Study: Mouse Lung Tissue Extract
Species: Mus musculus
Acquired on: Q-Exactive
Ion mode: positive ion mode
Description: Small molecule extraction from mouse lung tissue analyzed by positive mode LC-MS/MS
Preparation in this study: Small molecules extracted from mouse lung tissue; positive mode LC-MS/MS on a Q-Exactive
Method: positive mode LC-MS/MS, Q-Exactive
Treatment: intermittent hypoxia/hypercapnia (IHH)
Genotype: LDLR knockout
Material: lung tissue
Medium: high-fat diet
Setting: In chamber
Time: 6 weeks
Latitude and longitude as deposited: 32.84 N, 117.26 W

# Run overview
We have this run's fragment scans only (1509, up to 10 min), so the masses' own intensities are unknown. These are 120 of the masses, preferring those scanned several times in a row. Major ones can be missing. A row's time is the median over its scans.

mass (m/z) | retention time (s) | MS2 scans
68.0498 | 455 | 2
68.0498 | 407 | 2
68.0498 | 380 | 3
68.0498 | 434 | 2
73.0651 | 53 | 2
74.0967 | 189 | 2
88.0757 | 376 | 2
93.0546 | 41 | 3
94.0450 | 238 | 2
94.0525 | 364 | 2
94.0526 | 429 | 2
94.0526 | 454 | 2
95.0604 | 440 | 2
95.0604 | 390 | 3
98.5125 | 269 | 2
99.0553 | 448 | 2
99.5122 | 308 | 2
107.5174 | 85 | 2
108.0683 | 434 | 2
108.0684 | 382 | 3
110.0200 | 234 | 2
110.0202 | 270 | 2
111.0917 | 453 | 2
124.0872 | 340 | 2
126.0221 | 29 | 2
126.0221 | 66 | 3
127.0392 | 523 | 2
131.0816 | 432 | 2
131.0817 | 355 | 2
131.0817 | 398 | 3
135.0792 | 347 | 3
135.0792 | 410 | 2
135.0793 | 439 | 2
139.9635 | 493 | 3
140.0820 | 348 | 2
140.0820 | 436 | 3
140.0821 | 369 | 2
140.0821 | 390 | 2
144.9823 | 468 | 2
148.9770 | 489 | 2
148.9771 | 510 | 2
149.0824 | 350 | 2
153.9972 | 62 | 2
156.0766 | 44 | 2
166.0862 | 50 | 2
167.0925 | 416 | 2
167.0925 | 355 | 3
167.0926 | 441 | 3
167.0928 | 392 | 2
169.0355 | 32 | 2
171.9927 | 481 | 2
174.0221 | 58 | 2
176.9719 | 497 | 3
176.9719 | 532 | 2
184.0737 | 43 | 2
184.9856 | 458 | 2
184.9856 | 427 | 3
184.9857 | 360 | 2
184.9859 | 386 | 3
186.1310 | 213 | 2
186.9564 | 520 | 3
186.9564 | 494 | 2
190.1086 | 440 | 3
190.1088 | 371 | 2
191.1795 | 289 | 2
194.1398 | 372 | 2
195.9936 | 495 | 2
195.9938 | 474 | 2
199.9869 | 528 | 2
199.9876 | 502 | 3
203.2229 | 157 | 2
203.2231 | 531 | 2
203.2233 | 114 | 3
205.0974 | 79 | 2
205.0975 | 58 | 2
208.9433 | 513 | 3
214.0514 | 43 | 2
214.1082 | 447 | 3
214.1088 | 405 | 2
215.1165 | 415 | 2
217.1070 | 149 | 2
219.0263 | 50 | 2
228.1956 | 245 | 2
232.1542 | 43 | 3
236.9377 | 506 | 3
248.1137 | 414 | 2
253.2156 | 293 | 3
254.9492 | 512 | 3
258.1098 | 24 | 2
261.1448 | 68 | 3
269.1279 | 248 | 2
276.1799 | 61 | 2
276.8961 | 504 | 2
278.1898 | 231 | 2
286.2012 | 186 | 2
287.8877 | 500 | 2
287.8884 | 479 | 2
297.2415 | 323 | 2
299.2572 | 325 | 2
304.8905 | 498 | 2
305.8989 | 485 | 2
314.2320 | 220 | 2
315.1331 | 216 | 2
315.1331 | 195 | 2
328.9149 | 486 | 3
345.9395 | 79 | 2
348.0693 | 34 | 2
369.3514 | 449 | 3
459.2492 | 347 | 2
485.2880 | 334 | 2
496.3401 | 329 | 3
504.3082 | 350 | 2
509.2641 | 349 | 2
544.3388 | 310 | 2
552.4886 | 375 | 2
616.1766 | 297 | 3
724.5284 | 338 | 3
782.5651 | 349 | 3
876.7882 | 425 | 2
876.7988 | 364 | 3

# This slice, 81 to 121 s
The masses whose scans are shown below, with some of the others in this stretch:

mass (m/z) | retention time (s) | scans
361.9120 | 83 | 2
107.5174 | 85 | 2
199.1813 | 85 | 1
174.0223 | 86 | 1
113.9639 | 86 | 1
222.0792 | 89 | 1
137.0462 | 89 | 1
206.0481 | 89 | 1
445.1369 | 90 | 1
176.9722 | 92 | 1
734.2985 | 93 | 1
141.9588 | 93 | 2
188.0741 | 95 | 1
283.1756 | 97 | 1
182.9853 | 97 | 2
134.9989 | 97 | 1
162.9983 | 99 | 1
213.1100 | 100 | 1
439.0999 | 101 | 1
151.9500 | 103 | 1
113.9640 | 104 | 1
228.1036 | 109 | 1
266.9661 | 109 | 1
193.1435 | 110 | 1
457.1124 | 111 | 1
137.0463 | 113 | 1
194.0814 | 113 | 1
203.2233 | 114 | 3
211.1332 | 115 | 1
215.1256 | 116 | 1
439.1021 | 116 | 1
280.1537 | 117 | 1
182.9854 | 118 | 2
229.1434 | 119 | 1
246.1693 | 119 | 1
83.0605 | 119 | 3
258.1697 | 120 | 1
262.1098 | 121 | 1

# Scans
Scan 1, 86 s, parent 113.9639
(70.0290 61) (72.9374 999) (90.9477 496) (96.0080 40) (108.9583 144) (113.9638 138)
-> Likely iron adduct ion: FeC2H4NO+.

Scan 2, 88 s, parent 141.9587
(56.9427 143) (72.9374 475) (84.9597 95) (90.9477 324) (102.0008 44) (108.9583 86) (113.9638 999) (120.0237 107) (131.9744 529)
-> Likely inorganic or metal-containing ion.

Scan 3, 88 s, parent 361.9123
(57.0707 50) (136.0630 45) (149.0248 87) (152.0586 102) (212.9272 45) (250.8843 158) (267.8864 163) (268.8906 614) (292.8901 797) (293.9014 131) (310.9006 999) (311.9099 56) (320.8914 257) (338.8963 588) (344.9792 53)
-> Likely inorganic or metal-containing ion.

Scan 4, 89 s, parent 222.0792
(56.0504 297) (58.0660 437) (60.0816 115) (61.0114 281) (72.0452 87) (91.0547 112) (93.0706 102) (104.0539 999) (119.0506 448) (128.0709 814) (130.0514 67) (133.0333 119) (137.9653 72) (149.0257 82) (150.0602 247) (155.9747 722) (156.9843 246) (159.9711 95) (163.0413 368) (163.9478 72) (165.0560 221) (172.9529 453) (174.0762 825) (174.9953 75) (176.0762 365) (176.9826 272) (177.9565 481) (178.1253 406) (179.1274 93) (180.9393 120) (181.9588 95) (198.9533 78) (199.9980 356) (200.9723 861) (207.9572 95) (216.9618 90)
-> Ion C8H16NO4S+, likely [M+H]+ of C8H15NO4S; structure open.

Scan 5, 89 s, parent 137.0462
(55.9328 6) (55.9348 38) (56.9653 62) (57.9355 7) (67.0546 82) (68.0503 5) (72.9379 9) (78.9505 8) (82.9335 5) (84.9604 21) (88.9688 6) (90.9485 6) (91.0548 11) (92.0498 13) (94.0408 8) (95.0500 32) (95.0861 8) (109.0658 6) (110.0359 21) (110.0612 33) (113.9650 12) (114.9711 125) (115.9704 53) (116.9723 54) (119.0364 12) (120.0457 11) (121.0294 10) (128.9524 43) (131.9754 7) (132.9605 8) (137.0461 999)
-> Best ion formula, uncertain: C5H5N4O+. A better scan would help confirm this.

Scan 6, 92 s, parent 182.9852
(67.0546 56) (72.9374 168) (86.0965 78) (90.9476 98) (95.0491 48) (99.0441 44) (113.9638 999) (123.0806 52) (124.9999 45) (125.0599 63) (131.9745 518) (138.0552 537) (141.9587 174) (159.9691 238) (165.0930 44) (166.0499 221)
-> Likely iron adduct ion: FeC5H7N2O2+.

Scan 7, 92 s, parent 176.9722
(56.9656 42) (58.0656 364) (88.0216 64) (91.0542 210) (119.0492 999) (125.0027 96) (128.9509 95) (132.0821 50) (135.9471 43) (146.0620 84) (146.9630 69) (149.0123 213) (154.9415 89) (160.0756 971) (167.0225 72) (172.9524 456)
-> No confident match or formula.

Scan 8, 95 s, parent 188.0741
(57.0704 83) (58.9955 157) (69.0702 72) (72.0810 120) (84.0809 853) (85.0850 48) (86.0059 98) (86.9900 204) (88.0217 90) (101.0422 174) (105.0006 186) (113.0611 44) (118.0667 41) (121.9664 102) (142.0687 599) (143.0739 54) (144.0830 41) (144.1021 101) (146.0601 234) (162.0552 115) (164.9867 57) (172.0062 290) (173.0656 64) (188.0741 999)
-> Ion C8H14NO2S+, likely [M+H]+ of C8H13NO2S; structure open. Likely class: Carboxylic acids and derivatives.
Structure candidates for C8H13NO2S [M+H]+, most likely first: 2-butan-2-yl-4,5-dihydro-1,3-thiazole-4-carboxylic acid, CCC(C)C1=NC(C(=O)O)CS1: 0.14 | CC(C)CC1=NC(C(=O)O)CS1: 0.13 | CCCCC1=NC(C(=O)O)CS1 (in silico): 0.11 | none of these: 0.62
Peaks: 57.0704 = C4H9+ | 58.9955 = C2H3S+ | 69.0702 = C5H9+ | 72.0810 = C4H10N+ | 84.0809 = C5H10N+ | 86.0059 = C3H4NS+ | 86.9900 = C3H3OS+ | 88.0217 = C3H6NS+ | 101.0422 = C5H9S+ | 105.0006 = C3H5O2S+ | 142.0687 = C7H12NS+ | 144.1021 = C7H14NO2+ | 188.0741 = precursor

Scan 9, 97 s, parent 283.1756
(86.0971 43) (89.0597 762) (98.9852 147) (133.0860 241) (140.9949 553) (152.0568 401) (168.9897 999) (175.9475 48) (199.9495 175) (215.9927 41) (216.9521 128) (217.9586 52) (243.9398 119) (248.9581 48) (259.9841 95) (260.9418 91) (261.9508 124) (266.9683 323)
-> Ion formula C12H27O7+; adduct and structure open. Some main peaks are unassigned, so the spectrum may be mixed.

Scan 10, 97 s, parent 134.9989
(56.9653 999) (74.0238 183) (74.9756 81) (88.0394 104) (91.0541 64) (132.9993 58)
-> Low-mass fragments fit 74.0238 C2H4NO2+.

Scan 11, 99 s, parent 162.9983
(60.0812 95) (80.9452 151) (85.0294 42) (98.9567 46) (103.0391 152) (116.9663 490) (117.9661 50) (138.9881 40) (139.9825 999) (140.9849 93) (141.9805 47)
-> Likely inorganic or metal-containing ion.

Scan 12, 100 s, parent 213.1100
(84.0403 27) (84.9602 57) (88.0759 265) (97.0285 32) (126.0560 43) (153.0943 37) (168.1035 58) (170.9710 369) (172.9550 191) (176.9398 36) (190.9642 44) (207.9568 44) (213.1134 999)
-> Low-mass fragments fit 88.0759 C4H10NO+.

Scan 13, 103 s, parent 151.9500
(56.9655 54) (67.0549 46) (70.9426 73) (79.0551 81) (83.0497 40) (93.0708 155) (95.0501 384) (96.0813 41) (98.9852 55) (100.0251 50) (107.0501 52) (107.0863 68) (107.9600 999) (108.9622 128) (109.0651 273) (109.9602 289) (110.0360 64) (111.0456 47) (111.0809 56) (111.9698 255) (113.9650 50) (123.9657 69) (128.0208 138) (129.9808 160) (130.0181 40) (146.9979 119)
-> Precursor loses CO2 to 107.9600.

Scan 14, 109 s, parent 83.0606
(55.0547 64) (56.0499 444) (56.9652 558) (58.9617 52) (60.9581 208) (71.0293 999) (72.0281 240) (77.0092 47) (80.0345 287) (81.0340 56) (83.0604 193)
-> Best ion formula, uncertain: C4H7N2+. The call may need more than this one scan. Some main peaks are unassigned, so the spectrum may be mixed.

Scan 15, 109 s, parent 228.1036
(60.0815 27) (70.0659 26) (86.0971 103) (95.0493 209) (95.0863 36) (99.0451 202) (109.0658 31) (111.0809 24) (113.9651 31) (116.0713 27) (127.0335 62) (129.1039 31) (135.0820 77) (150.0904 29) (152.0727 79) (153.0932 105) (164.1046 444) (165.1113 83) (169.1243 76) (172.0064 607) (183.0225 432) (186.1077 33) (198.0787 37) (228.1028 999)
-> Likely metal adduct ion.

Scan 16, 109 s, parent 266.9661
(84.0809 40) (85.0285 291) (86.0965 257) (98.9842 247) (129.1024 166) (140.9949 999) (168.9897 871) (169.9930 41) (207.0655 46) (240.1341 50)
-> Precursor loses H3PO4 to 168.9897.

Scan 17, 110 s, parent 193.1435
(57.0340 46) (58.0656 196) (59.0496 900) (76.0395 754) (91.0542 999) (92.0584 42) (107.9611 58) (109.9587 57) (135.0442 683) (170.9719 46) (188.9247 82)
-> Ion C9H21O4+, likely [M+H]+ of C9H20O4; structure open. Likely class: Organooxygen compounds.
Structure candidates for C9H20O4 [M+H]+, most likely first: 2-[2-(2-hydroxypropoxy)propoxy]propan-1-ol, CC(O)COC(C)COC(C)CO: 0.11 | 2-[2-(3-hydroxypropoxy)propoxy]propan-1-ol, CC(CO)OCC(C)OCCCO: 0.04 | none of these: 0.85
Peaks: 57.0340 = C3H5O+ | 59.0496 = C3H7O+ | 91.0542 = C7H7+

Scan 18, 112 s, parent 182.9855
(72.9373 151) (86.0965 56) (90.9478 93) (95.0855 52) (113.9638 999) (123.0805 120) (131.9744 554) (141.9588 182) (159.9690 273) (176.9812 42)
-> Likely inorganic or metal-containing ion.

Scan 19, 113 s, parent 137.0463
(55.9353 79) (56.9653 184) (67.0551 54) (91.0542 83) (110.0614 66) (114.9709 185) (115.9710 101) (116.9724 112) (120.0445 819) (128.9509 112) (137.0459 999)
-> Best ion formula, uncertain: C5H5N4O+. A better scan would help confirm this.

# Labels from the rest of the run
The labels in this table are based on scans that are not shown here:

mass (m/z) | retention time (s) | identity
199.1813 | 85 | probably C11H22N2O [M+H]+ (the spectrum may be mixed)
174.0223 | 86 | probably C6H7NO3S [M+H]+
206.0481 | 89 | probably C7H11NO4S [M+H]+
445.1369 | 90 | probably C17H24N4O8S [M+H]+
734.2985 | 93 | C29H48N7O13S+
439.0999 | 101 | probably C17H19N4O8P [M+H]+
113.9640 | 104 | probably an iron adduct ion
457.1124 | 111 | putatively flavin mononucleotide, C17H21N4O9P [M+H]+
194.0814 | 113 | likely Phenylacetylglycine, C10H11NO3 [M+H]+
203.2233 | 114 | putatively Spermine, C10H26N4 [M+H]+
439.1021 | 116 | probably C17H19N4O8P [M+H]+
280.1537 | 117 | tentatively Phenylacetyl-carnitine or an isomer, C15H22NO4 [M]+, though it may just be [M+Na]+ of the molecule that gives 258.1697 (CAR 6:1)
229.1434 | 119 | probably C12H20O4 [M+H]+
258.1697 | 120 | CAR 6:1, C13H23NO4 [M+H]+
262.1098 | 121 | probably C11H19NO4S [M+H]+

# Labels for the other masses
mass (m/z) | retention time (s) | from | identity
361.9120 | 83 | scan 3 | probably an inorganic or metal-containing ion
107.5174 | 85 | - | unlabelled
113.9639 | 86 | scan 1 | probably an iron adduct ion
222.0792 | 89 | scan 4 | probably C8H15NO4S [M+H]+
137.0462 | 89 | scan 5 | tentatively C5H5N4O+
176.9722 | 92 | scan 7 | unlabelled
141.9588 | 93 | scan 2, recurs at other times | probably an inorganic or metal-containing ion (perhaps background, or a peak's tail)
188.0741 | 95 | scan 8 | probably C8H13NO2S [M+H]+
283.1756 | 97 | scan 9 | probably C12H27O7+ (the spectrum may be mixed)
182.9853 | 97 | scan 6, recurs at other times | probably an iron adduct ion (perhaps background, or a peak's tail)
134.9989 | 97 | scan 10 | unlabelled
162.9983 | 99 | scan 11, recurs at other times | probably an inorganic or metal-containing ion (perhaps background, or a peak's tail)
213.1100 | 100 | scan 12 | unlabelled
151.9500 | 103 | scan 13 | unlabelled
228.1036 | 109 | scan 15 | probably a metal adduct ion
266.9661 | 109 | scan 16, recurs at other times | unlabelled (perhaps background, or a peak's tail)
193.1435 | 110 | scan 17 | probably C9H20O4 [M+H]+
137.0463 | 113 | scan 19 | tentatively C5H5N4O+
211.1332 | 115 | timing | probably [M+H-H2O]+ of the molecule that gives 229.1434 (C12H20O4)
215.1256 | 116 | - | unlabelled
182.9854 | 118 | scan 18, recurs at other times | probably an inorganic or metal-containing ion (perhaps background, or a peak's tail)
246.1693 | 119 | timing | probably [M+NH4]+ of the molecule that gives 229.1434 (C12H20O4)
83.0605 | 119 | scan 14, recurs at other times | tentatively C4H7N2+ (the spectrum may be mixed) (perhaps background, or a peak's tail)

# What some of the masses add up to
- At 119 s, 3 masses probably come from one molecule, C12H20O4: 229.1434 [M+H]+, 246.1693 [M+NH4]+ and 211.1332 [M+H-H2O]+.